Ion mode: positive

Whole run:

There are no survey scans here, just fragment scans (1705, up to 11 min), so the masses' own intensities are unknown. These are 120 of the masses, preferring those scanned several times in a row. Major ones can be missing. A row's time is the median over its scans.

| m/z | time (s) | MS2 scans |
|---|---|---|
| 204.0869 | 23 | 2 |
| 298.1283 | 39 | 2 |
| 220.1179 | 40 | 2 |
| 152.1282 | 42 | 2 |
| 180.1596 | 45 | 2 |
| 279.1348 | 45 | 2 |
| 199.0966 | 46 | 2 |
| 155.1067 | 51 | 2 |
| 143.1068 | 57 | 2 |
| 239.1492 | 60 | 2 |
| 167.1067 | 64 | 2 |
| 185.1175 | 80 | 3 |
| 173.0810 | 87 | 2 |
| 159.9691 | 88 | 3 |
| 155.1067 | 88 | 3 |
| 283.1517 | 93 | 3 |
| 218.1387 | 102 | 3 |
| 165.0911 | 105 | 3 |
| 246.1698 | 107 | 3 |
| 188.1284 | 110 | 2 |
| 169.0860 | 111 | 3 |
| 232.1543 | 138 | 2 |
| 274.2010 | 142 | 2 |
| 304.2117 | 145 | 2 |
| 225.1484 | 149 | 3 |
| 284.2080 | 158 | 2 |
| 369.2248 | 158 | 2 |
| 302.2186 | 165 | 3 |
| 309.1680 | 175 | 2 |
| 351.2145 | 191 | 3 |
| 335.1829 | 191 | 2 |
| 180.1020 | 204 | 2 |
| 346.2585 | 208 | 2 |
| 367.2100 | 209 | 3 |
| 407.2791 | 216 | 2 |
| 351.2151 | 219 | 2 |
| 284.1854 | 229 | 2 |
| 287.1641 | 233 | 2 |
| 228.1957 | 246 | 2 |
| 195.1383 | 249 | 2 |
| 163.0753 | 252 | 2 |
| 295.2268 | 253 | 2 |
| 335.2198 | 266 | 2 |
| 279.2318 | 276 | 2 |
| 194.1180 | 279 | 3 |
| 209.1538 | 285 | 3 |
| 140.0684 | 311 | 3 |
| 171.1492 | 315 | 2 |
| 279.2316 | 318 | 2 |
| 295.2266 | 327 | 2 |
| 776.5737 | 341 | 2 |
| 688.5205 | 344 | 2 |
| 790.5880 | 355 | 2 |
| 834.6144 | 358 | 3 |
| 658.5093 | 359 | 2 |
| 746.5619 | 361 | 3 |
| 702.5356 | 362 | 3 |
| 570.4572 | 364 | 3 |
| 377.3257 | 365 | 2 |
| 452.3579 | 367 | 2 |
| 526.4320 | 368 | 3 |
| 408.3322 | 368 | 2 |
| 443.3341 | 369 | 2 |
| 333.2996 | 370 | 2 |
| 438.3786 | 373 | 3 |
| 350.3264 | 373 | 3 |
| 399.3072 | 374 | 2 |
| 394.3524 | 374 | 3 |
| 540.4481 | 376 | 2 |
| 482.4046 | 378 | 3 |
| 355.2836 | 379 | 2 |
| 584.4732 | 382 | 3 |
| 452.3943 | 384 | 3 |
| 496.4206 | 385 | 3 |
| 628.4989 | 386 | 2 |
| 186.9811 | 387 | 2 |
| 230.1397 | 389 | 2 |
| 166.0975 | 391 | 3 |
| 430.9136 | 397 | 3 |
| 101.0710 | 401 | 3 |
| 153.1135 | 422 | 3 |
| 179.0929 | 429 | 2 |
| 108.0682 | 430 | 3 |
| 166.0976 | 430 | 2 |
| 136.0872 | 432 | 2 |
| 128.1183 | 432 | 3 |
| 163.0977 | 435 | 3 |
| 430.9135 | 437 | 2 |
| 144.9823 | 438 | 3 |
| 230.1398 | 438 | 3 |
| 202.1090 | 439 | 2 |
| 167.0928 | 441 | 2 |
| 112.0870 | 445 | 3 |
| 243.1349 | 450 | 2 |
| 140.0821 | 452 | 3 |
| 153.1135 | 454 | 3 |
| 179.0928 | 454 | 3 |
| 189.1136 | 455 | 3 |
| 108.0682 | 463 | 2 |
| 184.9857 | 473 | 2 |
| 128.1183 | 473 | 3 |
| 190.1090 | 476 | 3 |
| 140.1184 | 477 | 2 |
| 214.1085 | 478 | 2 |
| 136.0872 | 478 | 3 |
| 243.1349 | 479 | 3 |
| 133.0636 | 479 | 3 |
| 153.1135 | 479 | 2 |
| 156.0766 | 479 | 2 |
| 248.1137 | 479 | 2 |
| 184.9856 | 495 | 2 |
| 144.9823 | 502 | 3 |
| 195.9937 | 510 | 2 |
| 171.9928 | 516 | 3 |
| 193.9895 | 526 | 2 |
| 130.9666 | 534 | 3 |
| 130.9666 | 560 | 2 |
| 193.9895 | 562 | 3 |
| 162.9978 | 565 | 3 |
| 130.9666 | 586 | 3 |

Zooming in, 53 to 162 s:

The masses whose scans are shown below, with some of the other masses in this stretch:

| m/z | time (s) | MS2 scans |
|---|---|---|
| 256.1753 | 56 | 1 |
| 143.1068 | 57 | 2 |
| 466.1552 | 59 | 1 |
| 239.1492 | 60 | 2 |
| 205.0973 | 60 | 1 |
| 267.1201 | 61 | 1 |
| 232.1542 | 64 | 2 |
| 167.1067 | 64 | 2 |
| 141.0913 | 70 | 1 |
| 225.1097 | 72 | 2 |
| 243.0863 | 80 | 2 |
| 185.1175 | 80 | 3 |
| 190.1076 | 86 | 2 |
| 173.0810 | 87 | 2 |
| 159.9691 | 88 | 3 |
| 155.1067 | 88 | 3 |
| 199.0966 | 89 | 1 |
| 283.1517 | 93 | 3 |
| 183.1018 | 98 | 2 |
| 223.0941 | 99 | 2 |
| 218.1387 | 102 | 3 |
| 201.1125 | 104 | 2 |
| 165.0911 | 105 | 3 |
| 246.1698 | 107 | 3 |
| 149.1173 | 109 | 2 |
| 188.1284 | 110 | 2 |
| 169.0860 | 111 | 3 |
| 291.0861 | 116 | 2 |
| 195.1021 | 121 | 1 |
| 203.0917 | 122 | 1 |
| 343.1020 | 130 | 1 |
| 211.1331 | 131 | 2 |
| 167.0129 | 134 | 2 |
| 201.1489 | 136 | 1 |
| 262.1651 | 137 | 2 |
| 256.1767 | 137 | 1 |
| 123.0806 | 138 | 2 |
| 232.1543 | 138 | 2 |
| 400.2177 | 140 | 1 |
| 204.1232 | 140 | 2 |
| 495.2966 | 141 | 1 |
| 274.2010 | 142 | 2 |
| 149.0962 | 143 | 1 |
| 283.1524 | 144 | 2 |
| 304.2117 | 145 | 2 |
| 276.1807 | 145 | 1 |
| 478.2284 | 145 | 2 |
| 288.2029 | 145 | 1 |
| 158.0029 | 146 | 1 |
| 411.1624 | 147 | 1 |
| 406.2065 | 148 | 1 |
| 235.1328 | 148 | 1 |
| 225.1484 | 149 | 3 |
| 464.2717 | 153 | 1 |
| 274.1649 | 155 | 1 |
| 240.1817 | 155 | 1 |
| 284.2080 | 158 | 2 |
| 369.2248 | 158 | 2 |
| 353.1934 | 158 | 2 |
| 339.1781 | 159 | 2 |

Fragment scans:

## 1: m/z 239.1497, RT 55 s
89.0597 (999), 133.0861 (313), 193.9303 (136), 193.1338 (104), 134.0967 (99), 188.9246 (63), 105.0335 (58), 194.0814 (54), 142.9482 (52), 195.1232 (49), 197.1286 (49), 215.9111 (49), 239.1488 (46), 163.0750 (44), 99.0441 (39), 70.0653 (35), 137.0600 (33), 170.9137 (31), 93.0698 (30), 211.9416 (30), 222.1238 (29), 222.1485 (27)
Assigned ions: 195.1232 C8H19O5+, 133.0861 C6H13O3+, 105.0335 C7H5O+, 89.0597 C4H9O2+. Composition C10H23O6+; not identified further. Possibly formed in the source. (p = 0.99)

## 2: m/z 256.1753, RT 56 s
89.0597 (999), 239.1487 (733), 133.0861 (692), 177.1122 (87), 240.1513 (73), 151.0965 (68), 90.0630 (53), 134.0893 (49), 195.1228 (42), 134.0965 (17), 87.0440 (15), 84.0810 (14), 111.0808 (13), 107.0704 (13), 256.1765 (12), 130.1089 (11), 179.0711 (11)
C10H22O6, seen as [M+NH4]+; assigned to pentaethylene glycol, OCCOCCOCCOCCOCCO. (p = 0.91). Likely class: Organooxygen compounds.
Chance of each structure for C10H22O6 [M+NH4]+: pentaethylene glycol, OCCOCCOCCOCCOCCO: 91% | not listed: 9%

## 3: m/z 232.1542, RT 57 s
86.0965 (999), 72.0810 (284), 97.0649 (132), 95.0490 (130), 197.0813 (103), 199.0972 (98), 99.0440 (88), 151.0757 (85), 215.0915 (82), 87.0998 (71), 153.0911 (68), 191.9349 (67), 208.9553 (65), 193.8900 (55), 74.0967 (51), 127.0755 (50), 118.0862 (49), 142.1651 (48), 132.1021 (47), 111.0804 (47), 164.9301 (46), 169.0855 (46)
Composition C11H22NO4+; not identified further. (p = 0.95)

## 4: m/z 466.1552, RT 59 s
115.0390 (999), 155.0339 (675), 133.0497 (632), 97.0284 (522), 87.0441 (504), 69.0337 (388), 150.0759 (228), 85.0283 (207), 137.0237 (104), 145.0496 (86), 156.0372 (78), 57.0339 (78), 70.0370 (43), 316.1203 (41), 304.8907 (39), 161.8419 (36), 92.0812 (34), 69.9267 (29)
Assigned ions: 155.0339 C7H7O4+, 115.0390 C5H7O3+. Composition C18H28NO13+; not identified further. (p = 1.00)

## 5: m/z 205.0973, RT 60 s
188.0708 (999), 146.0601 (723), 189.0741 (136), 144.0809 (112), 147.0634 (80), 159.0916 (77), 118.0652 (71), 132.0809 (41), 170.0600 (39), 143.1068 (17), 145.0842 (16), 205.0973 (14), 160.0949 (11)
Assigned ions: 188.0708 C11H10NO2+, 146.0601 C9H8NO+. Level 2: Tryptophan | C11H12N2O2 | [M+H]+ | NC(Cc1c[nH]c2ccccc12)C(=O)O The isomer O=C(O)CNCc1c[nH]c2ccccc12 fits about as well.

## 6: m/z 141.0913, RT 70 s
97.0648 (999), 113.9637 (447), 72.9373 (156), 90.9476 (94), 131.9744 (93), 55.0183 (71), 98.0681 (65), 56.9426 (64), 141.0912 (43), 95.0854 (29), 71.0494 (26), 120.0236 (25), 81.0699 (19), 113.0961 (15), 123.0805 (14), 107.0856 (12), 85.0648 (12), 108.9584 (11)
Composition C8H13O2+; not identified further. (p = 1.00).
Chance of each structure for C8H12O2 [M+H]+: ethenyl hex-2-enoate, C=COC(=O)C=CCCC: 23% | 6-ethenoxyhex-1-en-3-one, C=COCCCC(=O)C=C: 7% | CCCC=CC(=O)CC=O (in silico): 5% | 5-oxooct-6-enal, CC=CC(=O)CCCC=O: 4% | ethenyl 4-methylpent-2-enoate, C=COC(=O)C=CC(C)C: 4% | not listed: 57%

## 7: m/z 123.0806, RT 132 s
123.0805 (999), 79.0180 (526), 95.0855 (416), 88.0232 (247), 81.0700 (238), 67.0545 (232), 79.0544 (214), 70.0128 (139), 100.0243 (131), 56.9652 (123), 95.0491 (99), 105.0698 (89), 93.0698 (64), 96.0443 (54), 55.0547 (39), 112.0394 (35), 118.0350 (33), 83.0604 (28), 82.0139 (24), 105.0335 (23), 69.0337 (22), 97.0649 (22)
Mass differences fit H2O to 105.0698, CO to 95.0855, C2H4 to 95.0491, C2H2O to 81.0700. Fragment formulas: 95.0855 C7H11+, 79.0180 C5H3O+. Likely formula C8H10O ([M+H]+, ion C8H11O+). (p = 0.86)

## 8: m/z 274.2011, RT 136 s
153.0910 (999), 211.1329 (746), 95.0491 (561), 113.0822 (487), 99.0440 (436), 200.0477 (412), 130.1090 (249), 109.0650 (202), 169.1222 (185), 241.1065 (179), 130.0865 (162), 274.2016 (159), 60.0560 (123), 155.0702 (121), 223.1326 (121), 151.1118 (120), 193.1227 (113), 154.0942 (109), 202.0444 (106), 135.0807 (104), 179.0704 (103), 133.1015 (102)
Best ion formula, uncertain: C14H28NO4+.

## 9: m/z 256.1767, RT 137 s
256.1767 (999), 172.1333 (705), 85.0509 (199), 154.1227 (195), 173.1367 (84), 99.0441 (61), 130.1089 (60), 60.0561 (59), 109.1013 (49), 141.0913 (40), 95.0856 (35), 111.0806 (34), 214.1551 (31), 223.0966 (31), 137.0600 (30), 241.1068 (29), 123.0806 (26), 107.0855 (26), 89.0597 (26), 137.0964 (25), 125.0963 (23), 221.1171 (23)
Assigned product ions: 172.1333 C9H18NO2+, 154.1227 C9H16NO+, 141.0913 C8H13O2+, 109.1013 C8H13+, 99.0441 C5H7O2+, 95.0856 C7H11+. Formula only (level 4): ion C11H22N5O2+; adduct uncertain.

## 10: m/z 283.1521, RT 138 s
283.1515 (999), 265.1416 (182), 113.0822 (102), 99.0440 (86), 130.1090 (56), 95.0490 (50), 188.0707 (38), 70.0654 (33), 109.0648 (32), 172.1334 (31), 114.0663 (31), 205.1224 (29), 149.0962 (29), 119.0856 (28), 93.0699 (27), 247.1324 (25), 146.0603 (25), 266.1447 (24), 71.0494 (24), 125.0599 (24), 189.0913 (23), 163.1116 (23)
Mass differences fit H2O to 265.1416. Fragments with one fitting formula: 113.0822 C4H9N4+, 109.0648 C7H9O+, 99.0440 C5H7O2+, 95.0490 C6H7O+, 70.0654 C4H8N+. Possible markers: 70.0654 (proline immonium).

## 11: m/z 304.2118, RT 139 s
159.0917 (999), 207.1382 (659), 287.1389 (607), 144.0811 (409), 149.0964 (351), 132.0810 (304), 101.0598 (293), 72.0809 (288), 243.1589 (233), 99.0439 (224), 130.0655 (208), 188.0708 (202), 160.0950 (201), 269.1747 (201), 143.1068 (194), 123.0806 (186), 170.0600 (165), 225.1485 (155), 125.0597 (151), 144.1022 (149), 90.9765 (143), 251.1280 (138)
Mass differences fit H2O + NH3 to 269.1747. Best ion formula, uncertain: C15H30NO5+. A better scan would help confirm this. (p = 0.80)

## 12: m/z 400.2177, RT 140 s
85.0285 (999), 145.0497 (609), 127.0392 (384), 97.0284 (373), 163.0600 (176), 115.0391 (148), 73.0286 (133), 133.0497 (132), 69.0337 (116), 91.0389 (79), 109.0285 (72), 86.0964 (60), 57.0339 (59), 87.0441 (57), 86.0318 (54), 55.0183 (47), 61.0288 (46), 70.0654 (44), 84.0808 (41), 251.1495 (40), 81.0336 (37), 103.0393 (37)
Likely formula C16H30O10 ([M+NH4]+, ion C16H34NO10+). (p = 0.97). Likely class: Fatty Acyls.
Chance of each structure for C16H30O10 [M+NH4]+: CC(C)CCOC1OC(COC2OCC(O)C(O)C2O)C(O)C(O)C1O: 10% | CCCCCOC1OC(COC2OCC(O)C(O)C2O)C(O)C(O)C1O (in silico): 8% | not listed: 82%

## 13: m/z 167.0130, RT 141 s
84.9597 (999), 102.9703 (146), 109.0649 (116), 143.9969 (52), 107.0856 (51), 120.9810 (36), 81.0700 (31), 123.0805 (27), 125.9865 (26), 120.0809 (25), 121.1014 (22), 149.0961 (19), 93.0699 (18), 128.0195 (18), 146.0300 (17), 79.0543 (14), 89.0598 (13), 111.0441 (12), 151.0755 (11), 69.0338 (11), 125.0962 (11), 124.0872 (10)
Likely inorganic or metal-containing ion. (p = 0.80)

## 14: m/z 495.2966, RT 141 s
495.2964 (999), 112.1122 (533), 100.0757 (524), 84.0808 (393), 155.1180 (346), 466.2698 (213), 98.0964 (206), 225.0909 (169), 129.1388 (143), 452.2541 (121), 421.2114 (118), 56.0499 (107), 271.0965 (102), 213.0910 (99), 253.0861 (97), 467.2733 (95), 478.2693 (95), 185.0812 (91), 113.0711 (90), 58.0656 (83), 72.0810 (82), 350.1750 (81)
Likely formula C28H38N4O4 ([M+H]+, ion C28H39N4O4+). (p = 0.95).
Chance of each structure for C28H38N4O4 [M+H]+: O=C1CC2NCCCNCCCCN(CCCN1)C(=O)CCc1ccc(O)c(c1)Oc1ccc2cc1 (in silico): 17% | O=C1CC2NCCCNCCCCN(CCCN1)C(=O)C(Cc1ccc(O)cc1)c1cc2ccc1O (in silico): 3% | not listed: 80%

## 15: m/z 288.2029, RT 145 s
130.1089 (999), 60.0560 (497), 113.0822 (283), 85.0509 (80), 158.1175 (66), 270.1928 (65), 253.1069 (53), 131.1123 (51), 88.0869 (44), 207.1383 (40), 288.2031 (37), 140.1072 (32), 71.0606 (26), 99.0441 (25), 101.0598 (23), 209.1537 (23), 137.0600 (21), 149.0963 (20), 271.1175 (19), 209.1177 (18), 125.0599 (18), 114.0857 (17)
Ranked ion formulas (unconfirmed): C12H26N5O3+, score 0.88. If right, neutral C12H25N5O3, [M+H]+. If C12H26N5O3+: assigned ions: 270.1928 C12H24N5O2+, 158.1175 C8H16NO2+, 113.0822 C4H9N4+.

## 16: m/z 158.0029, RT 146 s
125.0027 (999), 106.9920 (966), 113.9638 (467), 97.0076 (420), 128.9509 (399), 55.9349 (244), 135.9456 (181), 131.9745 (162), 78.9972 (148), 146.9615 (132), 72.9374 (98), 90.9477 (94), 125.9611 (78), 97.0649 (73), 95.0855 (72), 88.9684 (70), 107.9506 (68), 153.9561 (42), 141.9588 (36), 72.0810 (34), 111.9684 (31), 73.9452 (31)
Reads as iron adduct ion (FeC5H10O2+). A better scan would help confirm this. (p = 0.95)

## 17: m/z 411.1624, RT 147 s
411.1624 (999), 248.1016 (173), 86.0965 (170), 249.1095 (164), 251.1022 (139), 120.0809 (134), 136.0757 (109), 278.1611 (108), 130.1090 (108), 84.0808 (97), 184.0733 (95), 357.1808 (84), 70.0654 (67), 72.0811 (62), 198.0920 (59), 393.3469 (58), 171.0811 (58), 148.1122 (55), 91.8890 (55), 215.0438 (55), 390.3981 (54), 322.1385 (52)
Mass differences fit C6H10O5 to 249.1095. Fragments with one fitting formula: 136.0757 C8H10NO+, 120.0809 C8H10N+, 86.0965 C5H12N+, 84.0808 C5H10N+, 70.0654 C4H8N+. Possible markers: 136.0757 (tyrosine immonium), 120.0809 (phenylalanine immonium), 84.0808 (lysine or pipecolate immonium).

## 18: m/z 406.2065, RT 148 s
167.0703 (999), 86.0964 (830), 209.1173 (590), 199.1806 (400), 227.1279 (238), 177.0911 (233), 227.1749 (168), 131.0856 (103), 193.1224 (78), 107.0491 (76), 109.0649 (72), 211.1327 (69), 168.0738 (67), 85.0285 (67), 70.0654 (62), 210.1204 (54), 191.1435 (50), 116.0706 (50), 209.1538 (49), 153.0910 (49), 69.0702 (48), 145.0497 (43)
Best ion formula, uncertain: C18H32NO9+. (p = 0.53)

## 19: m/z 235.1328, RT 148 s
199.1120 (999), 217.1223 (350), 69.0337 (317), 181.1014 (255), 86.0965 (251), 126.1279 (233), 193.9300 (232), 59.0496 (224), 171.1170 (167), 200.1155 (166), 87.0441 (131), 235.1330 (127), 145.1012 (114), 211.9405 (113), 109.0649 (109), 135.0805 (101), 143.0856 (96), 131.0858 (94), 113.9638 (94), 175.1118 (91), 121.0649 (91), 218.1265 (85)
Precursor ion composition C14H19O3+; no structure assigned.

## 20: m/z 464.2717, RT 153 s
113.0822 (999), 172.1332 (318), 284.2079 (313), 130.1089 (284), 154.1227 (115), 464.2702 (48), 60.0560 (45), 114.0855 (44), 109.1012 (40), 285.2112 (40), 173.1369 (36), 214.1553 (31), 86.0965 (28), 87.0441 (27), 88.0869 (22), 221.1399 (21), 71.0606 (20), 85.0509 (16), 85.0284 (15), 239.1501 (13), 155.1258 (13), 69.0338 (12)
Mass differences fit C6H12O6 to 284.2079. Fragments with one fitting formula: 172.1332 C9H18NO2+, 154.1227 C9H16NO+, 113.0822 C4H9N4+. Ranked ion formulas (unconfirmed): C19H38N5O8+, score 0.18.

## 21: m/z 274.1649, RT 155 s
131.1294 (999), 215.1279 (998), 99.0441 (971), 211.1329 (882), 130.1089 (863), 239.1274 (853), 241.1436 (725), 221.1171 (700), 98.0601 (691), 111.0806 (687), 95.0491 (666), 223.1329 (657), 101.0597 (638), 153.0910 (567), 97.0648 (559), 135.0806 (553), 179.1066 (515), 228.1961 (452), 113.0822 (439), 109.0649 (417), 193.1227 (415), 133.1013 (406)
Mass differences fit H2O + NH3 to 239.1274. Likely formula C13H23NO5 ([M+H]+, ion C13H24NO5+). A better scan would help confirm this. (p = 0.76).
Chance of each structure for C13H23NO5 [M+H]+: CC(C)(C)OC(=O)N1CCCC(C(=O)OCCO)C1 (in silico): 11% | not listed: 89%

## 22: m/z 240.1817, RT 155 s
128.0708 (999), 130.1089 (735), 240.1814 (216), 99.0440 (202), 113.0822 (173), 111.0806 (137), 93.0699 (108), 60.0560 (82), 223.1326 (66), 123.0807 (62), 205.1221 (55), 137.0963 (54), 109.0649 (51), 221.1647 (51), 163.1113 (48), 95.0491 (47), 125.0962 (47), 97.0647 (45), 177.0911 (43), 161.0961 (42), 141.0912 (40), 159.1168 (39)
Fragments with one fitting formula: 113.0822 C4H9N4+.

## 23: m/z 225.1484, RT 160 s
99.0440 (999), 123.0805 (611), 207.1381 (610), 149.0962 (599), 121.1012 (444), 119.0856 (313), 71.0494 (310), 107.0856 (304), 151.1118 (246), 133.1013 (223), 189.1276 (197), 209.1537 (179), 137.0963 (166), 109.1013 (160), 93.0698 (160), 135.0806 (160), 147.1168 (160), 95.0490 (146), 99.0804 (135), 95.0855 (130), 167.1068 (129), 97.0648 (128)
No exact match. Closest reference: 7-methylidene-10-oxo-4-propan-2-ylundec-5-enoic acid, C=C(C=CC(CCC(=O)O)C(C)C)CCC(C)=O ([M+H]+ 253.1798), shifted by -28.0313 (-C2H4). That gives C13H20O3 ([M+H]+). The link is tentative.

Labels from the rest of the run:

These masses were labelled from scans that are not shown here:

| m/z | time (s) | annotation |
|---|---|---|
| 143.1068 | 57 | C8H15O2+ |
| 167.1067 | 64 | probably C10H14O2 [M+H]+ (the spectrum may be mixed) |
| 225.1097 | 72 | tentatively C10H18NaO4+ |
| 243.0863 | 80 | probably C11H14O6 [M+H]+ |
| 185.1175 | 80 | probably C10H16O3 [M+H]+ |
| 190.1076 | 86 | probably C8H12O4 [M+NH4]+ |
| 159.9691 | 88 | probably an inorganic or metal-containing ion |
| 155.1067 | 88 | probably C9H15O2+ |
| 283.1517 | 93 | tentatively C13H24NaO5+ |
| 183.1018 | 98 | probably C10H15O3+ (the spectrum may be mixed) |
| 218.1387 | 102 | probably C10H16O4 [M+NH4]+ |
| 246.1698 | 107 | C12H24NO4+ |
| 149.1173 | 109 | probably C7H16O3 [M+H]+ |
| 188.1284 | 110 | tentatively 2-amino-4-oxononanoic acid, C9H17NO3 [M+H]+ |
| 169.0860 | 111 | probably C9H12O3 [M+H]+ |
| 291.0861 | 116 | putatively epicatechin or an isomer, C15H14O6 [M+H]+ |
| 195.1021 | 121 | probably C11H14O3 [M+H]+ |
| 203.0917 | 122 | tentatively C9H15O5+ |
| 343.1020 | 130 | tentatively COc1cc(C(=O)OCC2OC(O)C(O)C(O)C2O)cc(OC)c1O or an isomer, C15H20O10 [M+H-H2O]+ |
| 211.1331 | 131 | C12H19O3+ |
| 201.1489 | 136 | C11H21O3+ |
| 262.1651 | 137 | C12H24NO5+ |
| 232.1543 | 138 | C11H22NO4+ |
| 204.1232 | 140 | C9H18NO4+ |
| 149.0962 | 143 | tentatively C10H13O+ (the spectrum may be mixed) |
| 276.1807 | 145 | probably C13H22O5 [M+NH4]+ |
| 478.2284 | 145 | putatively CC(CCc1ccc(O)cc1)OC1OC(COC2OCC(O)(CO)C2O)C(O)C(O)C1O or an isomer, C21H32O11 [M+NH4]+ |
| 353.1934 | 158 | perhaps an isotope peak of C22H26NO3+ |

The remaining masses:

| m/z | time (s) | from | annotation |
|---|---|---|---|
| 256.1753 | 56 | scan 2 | pentaethylene glycol, C10H22O6 [M+NH4]+, usually a lab contaminant |
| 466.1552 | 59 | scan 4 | C18H28NO13+ |
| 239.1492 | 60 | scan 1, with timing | probably [M+H]+ of the molecule that gives 256.1753 (pentaethylene glycol), usually a lab contaminant |
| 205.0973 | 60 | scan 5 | putatively Tryptophan or an isomer, C11H12N2O2 [M+H]+ |
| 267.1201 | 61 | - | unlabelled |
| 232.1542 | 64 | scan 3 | C11H22NO4+ |
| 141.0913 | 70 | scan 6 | C8H13O2+ |
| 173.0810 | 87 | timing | probably [M+H]+ of the molecule that gives 190.1076 (C8H12O4) |
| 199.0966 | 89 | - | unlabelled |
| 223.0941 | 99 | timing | probably [M+Na]+ of the molecule that gives 218.1387 (C10H16O4) |
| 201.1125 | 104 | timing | probably [M+H]+ of the molecule that gives 218.1387 (C10H16O4) |
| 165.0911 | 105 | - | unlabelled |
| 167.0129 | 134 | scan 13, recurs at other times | probably an inorganic or metal-containing ion (perhaps background, or a peak's tail) |
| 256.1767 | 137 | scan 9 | C11H22N5O2+ |
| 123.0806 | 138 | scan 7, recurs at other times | probably C8H10O [M+H]+ (perhaps background, or a peak's tail) |
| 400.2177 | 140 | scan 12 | probably C16H30O10 [M+NH4]+ |
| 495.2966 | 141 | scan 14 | probably C28H38N4O4 [M+H]+ |
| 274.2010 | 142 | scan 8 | tentatively C14H28NO4+ |
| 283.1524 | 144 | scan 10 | unlabelled |
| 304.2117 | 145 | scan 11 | tentatively C15H30NO5+ |
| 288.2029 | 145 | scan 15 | unlabelled |
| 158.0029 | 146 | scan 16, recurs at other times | probably an iron adduct ion (perhaps background, or a peak's tail) |
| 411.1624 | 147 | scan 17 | unlabelled |
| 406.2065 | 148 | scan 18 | tentatively C18H32NO9+ |
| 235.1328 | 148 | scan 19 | C14H19O3+ |
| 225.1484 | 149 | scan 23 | probably C13H20O3 [M+H]+ |
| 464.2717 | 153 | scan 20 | unlabelled |
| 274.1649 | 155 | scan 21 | probably C13H23NO5 [M+H]+ |
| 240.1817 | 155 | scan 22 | unlabelled |
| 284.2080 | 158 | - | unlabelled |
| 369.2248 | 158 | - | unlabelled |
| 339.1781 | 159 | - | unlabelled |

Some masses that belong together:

- At 56 s, 2 masses probably come from one molecule, pentaethylene glycol (C10H22O6), usually a lab contaminant: 256.1753 [M+NH4]+ and 239.1492 [M+H]+.
- At 86 s, 2 masses probably come from one molecule, C8H12O4: 190.1076 [M+NH4]+ and 173.0810 [M+H]+.
- At 102 s, 3 masses probably come from one molecule, C10H16O4: 218.1387 [M+NH4]+, 201.1125 [M+H]+ and 223.0941 [M+Na]+.